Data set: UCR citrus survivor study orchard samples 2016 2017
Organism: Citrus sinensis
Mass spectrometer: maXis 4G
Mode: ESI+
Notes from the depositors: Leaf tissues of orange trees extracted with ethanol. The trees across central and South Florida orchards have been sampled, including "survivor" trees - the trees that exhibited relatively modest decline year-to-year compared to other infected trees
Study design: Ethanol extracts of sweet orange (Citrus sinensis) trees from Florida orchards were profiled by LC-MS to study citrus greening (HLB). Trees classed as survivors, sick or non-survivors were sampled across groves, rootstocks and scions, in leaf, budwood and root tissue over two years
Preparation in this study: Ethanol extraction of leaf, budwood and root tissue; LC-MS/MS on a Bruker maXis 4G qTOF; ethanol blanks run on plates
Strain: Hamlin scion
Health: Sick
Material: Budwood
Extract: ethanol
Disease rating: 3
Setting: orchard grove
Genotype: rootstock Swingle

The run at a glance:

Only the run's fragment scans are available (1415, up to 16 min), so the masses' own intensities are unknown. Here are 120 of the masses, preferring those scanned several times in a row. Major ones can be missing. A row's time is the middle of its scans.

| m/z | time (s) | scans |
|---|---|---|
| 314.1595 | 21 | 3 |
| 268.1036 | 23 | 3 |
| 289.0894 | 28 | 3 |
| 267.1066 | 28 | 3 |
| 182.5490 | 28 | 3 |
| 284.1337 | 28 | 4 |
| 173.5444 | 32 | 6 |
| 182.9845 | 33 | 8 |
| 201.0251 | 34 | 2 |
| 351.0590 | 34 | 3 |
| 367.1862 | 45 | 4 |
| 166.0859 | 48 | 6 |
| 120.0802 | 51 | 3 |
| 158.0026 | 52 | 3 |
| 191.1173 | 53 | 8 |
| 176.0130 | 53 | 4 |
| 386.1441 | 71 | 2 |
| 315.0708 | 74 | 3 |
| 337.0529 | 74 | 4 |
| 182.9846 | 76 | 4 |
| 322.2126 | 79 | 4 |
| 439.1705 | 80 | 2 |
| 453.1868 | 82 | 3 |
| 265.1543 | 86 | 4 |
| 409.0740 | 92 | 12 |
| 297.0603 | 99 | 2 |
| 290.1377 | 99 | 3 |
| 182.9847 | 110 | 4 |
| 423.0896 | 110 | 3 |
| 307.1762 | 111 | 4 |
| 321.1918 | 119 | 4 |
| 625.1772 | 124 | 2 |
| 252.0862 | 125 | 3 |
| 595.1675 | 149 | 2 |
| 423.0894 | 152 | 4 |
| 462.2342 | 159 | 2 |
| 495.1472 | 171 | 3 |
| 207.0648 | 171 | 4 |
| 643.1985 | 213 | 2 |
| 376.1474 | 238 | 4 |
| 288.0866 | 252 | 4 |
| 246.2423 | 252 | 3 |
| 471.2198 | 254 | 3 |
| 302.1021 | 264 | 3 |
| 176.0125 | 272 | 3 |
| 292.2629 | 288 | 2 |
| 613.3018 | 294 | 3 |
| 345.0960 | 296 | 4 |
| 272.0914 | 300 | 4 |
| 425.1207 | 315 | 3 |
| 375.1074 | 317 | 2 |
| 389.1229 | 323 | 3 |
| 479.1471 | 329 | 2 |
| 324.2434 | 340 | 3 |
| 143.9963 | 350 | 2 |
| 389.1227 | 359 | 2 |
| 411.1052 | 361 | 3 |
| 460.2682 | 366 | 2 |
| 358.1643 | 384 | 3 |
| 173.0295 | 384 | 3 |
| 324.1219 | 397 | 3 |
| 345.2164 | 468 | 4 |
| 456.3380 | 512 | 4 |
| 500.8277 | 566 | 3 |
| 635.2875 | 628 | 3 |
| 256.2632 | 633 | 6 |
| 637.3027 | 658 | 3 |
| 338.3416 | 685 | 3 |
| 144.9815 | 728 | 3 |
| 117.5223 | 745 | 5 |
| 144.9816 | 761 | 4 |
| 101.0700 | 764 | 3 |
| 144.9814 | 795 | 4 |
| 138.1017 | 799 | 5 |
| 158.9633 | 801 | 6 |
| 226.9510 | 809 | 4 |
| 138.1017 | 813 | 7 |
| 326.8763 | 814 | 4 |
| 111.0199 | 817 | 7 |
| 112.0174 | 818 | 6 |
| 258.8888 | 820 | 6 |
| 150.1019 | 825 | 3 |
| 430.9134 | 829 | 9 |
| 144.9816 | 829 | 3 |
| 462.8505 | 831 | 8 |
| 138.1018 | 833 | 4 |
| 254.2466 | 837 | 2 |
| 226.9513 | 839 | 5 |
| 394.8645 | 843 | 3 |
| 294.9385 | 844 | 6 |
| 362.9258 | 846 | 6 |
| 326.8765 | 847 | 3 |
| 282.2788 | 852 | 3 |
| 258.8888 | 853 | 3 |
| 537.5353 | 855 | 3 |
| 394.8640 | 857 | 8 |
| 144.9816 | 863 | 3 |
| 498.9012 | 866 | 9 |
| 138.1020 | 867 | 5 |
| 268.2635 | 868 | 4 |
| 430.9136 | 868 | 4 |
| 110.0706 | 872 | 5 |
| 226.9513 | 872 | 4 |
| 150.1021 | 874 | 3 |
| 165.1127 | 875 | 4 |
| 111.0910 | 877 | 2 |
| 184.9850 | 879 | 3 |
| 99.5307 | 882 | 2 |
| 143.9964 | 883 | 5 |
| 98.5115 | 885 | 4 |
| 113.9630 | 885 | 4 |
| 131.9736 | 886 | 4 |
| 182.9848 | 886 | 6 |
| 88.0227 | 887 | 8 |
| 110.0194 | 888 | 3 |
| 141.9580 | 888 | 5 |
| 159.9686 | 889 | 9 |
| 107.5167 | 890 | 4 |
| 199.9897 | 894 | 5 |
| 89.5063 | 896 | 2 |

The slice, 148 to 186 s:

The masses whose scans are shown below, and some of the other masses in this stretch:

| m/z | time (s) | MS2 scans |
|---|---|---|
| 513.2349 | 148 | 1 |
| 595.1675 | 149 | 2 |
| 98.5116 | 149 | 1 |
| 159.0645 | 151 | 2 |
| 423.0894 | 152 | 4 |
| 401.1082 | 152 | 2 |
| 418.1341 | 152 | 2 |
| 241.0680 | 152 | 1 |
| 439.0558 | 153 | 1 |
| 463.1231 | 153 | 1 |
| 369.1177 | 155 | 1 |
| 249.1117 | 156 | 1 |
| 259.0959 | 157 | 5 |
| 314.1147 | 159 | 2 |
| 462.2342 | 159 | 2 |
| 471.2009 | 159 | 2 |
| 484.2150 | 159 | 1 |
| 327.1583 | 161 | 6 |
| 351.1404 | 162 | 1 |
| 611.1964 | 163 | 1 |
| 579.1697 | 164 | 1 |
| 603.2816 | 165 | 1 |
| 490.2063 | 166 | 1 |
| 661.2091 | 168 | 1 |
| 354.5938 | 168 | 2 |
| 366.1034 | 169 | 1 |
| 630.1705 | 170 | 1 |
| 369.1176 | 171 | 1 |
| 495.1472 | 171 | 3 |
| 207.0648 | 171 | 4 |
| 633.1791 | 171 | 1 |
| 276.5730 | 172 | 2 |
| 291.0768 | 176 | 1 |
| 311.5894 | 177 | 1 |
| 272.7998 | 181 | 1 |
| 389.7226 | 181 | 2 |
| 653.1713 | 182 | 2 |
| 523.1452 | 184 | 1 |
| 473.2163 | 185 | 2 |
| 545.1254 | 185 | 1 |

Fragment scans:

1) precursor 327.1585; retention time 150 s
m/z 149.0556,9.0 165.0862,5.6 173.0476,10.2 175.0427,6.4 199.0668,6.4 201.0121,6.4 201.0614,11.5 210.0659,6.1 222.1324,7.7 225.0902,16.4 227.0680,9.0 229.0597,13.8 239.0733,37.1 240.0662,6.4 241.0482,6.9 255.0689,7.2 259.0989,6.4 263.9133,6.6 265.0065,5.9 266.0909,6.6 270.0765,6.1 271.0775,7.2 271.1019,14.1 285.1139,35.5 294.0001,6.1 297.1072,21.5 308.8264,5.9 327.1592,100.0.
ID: Ion formula probably C20H23O4+.

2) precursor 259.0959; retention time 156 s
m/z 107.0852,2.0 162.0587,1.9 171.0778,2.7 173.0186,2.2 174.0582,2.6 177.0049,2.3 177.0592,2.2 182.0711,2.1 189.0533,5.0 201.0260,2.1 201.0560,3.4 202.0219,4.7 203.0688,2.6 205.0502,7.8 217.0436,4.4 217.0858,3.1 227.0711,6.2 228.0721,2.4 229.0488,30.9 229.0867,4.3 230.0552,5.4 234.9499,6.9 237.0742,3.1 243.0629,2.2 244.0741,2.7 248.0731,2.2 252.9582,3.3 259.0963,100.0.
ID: Likely formula C15H14O4 ([M+H]+, ion C15H15O4+). Confidence 0.77.
Fragment ions:
- 107.0852 C8H11+ (C7H4O4 lost)
- 189.0533 C11H9O3+ (C4H6O lost)
- 201.0560 C12H9O3+ (C3H6O lost)
- 203.0688 C12H11O3+ (C3H4O lost)
- 205.0502 C11H9O4+ (C4H6 lost)
- 217.0858 C13H13O3+ (C2H2O lost)
- 227.0711 C14H11O3+ (CH4O lost)
- 229.0488 C13H9O4+ (C2H6 lost)
- 229.0867 C14H13O3+ (CH2O lost)
- 243.0629 C14H11O4+ (CH4 lost)
- 259.0963 C15H15O4+ precursor
Structure candidates for C15H14O4 [M+H]+, most likely first:
- 4-methoxy-8,8-dimethylpyrano[2,3-f]chromen-2-one, COc1cc(=O)oc2c3c(ccc12)OC(C)(C)C=C3: 0.07
- 5-Methoxyseselin, COc1cc2c(c3oc(=O)ccc13)C=CC(C)(C)O2: 0.06
- Xanthoxyletin, COc1c2c(cc3oc(=O)ccc13)OC(C)(C)C=C2: 0.03
- other: 0.84

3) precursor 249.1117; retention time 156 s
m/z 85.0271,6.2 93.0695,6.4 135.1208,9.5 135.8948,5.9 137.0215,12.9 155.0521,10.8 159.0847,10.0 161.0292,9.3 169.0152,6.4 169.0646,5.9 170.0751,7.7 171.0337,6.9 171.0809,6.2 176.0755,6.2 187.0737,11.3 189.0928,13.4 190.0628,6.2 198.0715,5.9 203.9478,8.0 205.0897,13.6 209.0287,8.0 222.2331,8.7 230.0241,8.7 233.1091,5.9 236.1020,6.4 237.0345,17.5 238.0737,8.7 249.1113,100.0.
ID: Composition C14H17O4+; not identified further. This scan alone may not settle the call.

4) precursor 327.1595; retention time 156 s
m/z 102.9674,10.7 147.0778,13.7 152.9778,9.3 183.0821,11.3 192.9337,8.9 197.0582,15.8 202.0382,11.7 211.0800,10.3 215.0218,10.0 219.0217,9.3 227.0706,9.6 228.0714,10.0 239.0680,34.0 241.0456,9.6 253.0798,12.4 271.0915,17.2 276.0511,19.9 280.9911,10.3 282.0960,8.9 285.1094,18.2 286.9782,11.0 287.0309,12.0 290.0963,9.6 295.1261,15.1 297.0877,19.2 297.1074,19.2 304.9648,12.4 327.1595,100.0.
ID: Ion formula probably C20H23O4+. Some main peaks are unassigned, so the spectrum may be mixed.

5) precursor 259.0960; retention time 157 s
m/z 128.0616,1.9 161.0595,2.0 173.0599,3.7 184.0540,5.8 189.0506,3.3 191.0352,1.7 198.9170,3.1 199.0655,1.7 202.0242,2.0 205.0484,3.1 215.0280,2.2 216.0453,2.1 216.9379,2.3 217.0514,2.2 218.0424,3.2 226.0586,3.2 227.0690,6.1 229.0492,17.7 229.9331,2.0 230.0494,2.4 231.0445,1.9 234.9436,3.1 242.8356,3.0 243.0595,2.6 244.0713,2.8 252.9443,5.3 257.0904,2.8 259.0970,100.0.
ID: Likely formula C15H14O4 ([M+H]+, ion C15H15O4+).

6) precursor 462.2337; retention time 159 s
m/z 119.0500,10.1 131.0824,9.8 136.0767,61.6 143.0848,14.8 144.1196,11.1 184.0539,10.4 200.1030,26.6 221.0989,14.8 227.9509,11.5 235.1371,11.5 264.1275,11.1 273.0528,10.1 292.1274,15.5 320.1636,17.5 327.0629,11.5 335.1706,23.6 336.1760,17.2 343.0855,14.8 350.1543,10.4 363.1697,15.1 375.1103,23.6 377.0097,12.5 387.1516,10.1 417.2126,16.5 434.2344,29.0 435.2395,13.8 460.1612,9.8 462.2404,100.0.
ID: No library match. No confident formula. Neutral losses: CH3NO to 417.2126.

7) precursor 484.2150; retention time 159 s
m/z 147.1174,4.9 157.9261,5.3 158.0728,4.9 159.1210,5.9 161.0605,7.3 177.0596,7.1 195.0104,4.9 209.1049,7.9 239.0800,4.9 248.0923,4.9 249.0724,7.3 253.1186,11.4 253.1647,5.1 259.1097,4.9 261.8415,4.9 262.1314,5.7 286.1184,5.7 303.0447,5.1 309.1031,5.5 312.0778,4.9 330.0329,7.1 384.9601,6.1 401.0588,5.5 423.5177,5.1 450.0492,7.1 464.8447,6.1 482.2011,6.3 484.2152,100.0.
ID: Likely formula C22H31N5O6 ([M+Na]+, ion C22H31N5NaO6+). Confidence 0.90. Likely class: Carboxylic acids and derivatives. This ion alone may not settle the call.
Fragment ions:
- 147.1174 C11H15+
- 161.0605 C10H9O2+
- 195.0104 C4H4N4NaO4+
- 309.1031 C12H18N2NaO6+ (C10H13N3 lost)
- 484.2152 C22H31N5NaO6+ precursor

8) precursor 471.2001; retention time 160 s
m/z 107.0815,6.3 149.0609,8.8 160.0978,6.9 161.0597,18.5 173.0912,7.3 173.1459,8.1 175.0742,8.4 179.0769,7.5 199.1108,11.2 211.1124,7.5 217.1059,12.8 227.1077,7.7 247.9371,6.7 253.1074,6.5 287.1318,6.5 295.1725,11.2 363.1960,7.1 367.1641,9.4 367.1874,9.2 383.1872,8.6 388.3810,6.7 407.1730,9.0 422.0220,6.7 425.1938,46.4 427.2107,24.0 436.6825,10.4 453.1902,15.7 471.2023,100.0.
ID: [M+H]+ of C26H30O8; best candidate, uncertain: Limonin, CC1(C)OC2CC(=O)OCC23C1CC(=O)C1(C)C3CCC2(C)C(c3ccoc3)OC(=O)C3OC321. Confidence 0.62.
Fragment ions:
- 149.0609 C9H9O2+
- 161.0597 C10H9O2+
- 175.0742 C11H11O2+
- 199.1108 C14H15O+
- 211.1124 C15H15O+
- 217.1059 C10H17O5+
- 227.1077 C15H15O2+
- 253.1074 C13H17O5+
- 363.1960 C24H27O3+ (C2H4O5 lost)
- 367.1874 C23H27O4+ (C3H4O4 lost)
- 383.1872 C23H27O5+ (C3H4O3 lost)
- 407.1730 C21H27O8+ (C5H4 lost)
- 425.1938 C25H29O6+ (CH2O2 lost)
- 427.2107 C25H31O6+ (CO2 lost)
- 453.1902 C26H29O7+ (H2O lost)
- 471.2023 C26H31O8+ precursor
Structure candidates for C26H30O8 [M+H]+, most likely first:
- Limonin, CC1(C)OC2CC(=O)OCC23C1CC(=O)C1(C)C3CCC2(C)C(c3ccoc3)OC(=O)C3OC321: 0.62
- CC1(C)OC2CCC(=O)OC23C1CC(=O)C1(C)C3CCC2(C)C(c3ccoc3)OC(=O)C3OC321: 0.07
- CC1(C)OC2CC(=O)OCC23C1CC(=O)C1(C)C3CCC2(C)C(c3ccco3)OC(=O)C3OC321: 0.05
- CC1(O)CC2CC(=O)OCC23C1CC(=O)C1(C)C3CCC2(C)C(c3ccoc3)OC(=O)C3OC321: 0.04
- CC1(C)OC2CC(=O)OCC23C1C(=O)CC1(C)C3CCC2(C)C(c3ccoc3)OC(=O)C3OC321: 0.04
- other: 0.18

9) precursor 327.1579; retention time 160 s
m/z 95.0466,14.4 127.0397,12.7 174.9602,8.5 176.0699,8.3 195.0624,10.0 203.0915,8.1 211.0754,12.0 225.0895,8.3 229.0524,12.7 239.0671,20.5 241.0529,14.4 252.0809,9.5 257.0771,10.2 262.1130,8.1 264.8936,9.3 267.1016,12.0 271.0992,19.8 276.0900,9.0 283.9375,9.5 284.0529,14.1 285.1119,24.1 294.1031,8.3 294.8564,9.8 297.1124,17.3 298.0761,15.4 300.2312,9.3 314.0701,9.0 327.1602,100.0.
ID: Composition C20H23O4+; not identified further. This scan alone may not settle the call.

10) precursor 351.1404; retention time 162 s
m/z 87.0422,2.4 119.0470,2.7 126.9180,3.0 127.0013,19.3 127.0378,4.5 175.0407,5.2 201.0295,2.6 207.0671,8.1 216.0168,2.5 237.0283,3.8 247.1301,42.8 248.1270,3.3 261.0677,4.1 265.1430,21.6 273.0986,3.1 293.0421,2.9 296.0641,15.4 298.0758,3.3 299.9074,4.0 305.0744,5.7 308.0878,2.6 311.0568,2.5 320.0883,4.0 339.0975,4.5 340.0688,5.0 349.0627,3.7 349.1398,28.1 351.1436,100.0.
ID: Ion formula probably C16H24NaO7+. This scan alone may not settle the call. Confidence 0.78.
Fragment ions:
- 119.0470 C6H8NaO+
- 247.1301 C13H20NaO3+ (C3H4O4 lost)
- 273.0986 C12H17O7+ (C4H7Na lost)

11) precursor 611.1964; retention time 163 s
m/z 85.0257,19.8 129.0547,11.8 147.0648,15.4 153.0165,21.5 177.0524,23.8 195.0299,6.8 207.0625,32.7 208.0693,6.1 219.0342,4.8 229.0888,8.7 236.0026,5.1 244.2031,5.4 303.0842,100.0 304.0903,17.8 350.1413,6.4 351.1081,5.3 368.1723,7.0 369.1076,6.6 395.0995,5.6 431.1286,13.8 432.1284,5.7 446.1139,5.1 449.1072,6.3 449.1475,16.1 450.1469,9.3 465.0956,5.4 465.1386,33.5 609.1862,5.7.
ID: Likely Hesperidin, COc1ccc(C2CC(=O)c3c(O)cc(OC4OC(COC5OC(C)C(O)C(O)C5O)C(O)C(O)C4O)cc3O2)cc1O or a close isomer (C28H34O15, [M+H]+). This scan alone may not settle the call. Confidence 0.87.
Fragment ions:
- 129.0547 C6H9O3+
- 147.0648 C6H11O4+
- 195.0299 C9H7O5+
- 303.0842 C16H15O6+
- 351.1081 C17H19O8+
- 449.1072 C21H21O11+ (C7H14O4 lost)
- 465.1386 C22H25O11+ (C6H10O4 lost)

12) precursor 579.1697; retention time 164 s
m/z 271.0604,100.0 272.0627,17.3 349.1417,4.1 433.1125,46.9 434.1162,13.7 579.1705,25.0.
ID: [M+H]+ of C27H30O14; a weak lead is Isorhoifolin, CC1OC(OCC2OC(Oc3cc(O)c4c(=O)cc(-c5ccc(O)cc5)oc4c3)C(O)C(O)C2O)C(O)C(O)C1O or something close to it. Confidence 0.67.
Fragment ions:
- 271.0604 C15H11O5+
- 349.1417 C22H21O4+
- 433.1125 C21H21O10+ (C6H10O4 lost)
- 579.1705 C27H31O14+ precursor

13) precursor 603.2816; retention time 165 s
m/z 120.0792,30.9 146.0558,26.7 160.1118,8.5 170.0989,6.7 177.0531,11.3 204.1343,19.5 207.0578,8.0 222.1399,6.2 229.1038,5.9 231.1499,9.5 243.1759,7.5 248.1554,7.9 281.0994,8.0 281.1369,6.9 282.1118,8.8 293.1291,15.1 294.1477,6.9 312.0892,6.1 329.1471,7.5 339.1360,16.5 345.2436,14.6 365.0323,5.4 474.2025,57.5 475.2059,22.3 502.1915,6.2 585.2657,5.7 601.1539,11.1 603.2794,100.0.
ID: Ion formula probably C33H39N4O7+. Confidence 0.57.
Fragment ions:
- 120.0792 C8H10N+
- 146.0558 C4H8N3O3+
- 160.1118 C11H14N+
- 204.1343 C8H18N3O3+
- 229.1038 C6H17N2O7+
- 231.1499 C14H19N2O+
- 243.1759 C17H23O+
- 282.1118 C17H16NO3+
- 293.1291 C18H17N2O2+
- 294.1477 C19H20NO2+
- 345.2436 C22H33O3+
- 585.2657 C33H37N4O6+ (H2O lost)
- 603.2794 C33H39N4O7+ precursor

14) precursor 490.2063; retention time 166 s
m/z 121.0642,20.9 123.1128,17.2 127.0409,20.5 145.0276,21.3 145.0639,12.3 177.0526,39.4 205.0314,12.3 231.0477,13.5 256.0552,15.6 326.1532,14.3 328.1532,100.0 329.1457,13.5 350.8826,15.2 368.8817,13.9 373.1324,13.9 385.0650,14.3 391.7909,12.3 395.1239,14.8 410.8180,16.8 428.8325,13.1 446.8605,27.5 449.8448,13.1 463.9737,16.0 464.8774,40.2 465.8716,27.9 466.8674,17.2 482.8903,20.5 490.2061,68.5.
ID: Composition C25H32NO9+; not identified further. This scan alone may not settle the call.

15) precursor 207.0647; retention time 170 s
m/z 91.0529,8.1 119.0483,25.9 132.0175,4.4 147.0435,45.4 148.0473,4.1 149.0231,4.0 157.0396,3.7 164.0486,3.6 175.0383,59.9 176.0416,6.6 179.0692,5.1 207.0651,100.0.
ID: Composition C11H11O4+; not identified further. Confidence 1.00. Likely class: Cinnamic acids and derivatives.
Fragment ions:
- 91.0529 C7H7+ (C4H4O4 lost)
- 119.0483 C8H7O+ (C3H4O3 lost)
- 147.0435 C9H7O2+ (C2H4O2 lost)
- 149.0231 C8H5O3+ (C3H6O lost)
- 175.0383 C10H7O3+ (CH4O lost)
- 179.0692 C10H11O3+ (CO lost)
- 207.0651 C11H11O4+ precursor

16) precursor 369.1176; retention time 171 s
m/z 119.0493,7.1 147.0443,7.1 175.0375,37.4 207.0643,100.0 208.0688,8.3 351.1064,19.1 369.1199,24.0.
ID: Composition C17H21O9+; not identified further. Confidence 1.00.
Fragment ions:
- 119.0493 C8H7O+
- 147.0443 C9H7O2+
- 175.0375 C10H7O3+ (C7H14O6 lost)
- 207.0643 C11H11O4+ (C6H10O5 lost)
- 351.1064 C17H19O8+ (H2O lost)
- 369.1199 C17H21O9+ precursor

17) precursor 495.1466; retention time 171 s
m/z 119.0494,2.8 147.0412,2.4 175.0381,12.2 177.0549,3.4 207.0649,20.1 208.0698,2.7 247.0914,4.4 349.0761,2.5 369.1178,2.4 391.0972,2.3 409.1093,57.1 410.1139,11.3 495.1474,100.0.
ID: Likely COc1cc(C=CC(=O)OCC2OC(OC(C)(C)C(=O)O)C(O)C(O)C2O)cc(OC)c1O or a close isomer (C21H28O12, [M+Na]+). Confidence 0.72.
Fragment ions:
- 119.0494 C8H7O+
- 147.0412 C7H8NaO2+
- 175.0381 C10H7O3+
- 177.0549 C10H9O3+
- 207.0649 C11H11O4+
- 391.0972 C17H20NaO9+ (C4H8O3 lost)
- 495.1474 C21H28NaO12+ precursor

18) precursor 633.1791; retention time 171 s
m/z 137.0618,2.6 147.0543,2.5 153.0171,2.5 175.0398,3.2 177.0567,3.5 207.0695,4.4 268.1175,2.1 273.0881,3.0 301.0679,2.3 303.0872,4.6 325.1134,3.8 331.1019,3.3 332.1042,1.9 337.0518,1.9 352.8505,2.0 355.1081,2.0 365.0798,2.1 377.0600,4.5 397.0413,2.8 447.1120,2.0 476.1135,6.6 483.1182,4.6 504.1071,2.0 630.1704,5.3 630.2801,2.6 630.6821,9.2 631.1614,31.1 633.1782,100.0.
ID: Ion formula probably C28H34NaO15+.

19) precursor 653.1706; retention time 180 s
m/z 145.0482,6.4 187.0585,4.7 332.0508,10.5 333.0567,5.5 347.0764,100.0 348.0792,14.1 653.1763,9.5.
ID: Composition C29H33O17+; not identified further. Confidence 1.00.
Fragment ions:
- 145.0482 C6H9O4+
- 187.0585 C8H11O5+
- 347.0764 C17H15O8+
- 653.1763 C29H33O17+ precursor

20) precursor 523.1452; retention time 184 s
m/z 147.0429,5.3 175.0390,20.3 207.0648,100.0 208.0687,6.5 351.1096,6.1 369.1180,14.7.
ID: Likely formula C24H26O13 ([M+H]+, ion C24H27O13+). Confidence 0.99.
Fragment ions:
- 147.0429 C9H7O2+
- 175.0390 C10H7O3+
- 207.0648 C11H11O4+
- 351.1096 C17H19O8+ (C7H8O5 lost)
- 369.1180 C17H21O9+ (C7H6O4 lost)

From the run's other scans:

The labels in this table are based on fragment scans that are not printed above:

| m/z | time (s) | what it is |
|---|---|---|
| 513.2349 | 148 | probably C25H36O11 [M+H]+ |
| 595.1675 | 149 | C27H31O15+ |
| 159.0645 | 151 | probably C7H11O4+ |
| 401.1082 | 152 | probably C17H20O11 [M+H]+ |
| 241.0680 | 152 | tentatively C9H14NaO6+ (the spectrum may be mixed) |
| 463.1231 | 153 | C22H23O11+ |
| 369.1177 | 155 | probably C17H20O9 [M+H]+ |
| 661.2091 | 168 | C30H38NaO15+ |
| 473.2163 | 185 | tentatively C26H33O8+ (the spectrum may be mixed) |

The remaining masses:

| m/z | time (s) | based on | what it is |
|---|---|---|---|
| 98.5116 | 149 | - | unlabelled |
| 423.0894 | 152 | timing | probably [M+Na]+ of the molecule that gives 401.1082 (C17H20O11) |
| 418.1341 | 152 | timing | probably [M+NH4]+ of the molecule that gives 401.1082 (C17H20O11) |
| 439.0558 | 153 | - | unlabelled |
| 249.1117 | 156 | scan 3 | probably C14H17O4+ |
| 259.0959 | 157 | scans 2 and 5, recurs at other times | probably C15H14O4 [M+H]+ (perhaps background, or a peak's tail) |
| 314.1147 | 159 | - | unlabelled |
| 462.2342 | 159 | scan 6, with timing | probably [M+H]+ of the molecule that gives 484.2150 (C22H31N5O6) |
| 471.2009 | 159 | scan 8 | tentatively Limonin, C26H30O8 [M+H]+ |
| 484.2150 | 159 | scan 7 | probably C22H31N5O6 [M+Na]+ |
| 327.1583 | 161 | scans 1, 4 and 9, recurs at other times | tentatively C20H23O4+ (perhaps background, or a peak's tail) |
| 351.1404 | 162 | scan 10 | tentatively C16H24NaO7+ |
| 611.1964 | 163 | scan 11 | likely Hesperidin or an isomer, C28H34O15 [M+H]+ |
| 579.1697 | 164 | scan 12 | tentatively Isorhoifolin or an isomer, C27H30O14 [M+H]+ |
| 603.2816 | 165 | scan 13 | tentatively C33H39N4O7+ |
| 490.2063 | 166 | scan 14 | probably C25H32NO9+ |
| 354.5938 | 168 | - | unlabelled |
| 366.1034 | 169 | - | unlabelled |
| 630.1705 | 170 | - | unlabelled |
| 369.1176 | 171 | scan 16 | C17H21O9+ |
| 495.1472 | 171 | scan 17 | likely COc1cc(C=CC(=O)OCC2OC(OC(C)(C)C(=O)O)C(O)C(O)C2O)cc(OC)c1O or an isomer, C21H28O12 [M+Na]+ |
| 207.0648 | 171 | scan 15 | C11H11O4+ |
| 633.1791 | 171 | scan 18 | tentatively C28H34NaO15+ |
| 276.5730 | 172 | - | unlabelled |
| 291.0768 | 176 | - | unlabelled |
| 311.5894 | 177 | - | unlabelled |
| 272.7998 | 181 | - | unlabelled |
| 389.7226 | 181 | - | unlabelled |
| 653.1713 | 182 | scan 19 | C29H33O17+ |
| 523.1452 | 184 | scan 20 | probably C24H26O13 [M+H]+ |
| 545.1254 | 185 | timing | probably [M+Na]+ of the molecule that gives 523.1452 (C24H26O13) |

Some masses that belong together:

- At 152 s, 3 masses probably come from one molecule, C17H20O11: 401.1082 [M+H]+, 423.0894 [M+Na]+ and 418.1341 [M+NH4]+.
- At 159 s, 2 masses probably come from one molecule, C22H31N5O6: 484.2150 [M+Na]+ and 462.2342 [M+H]+.
- At 184 s, 2 masses probably come from one molecule, C24H26O13: 523.1452 [M+H]+ and 545.1254 [M+Na]+.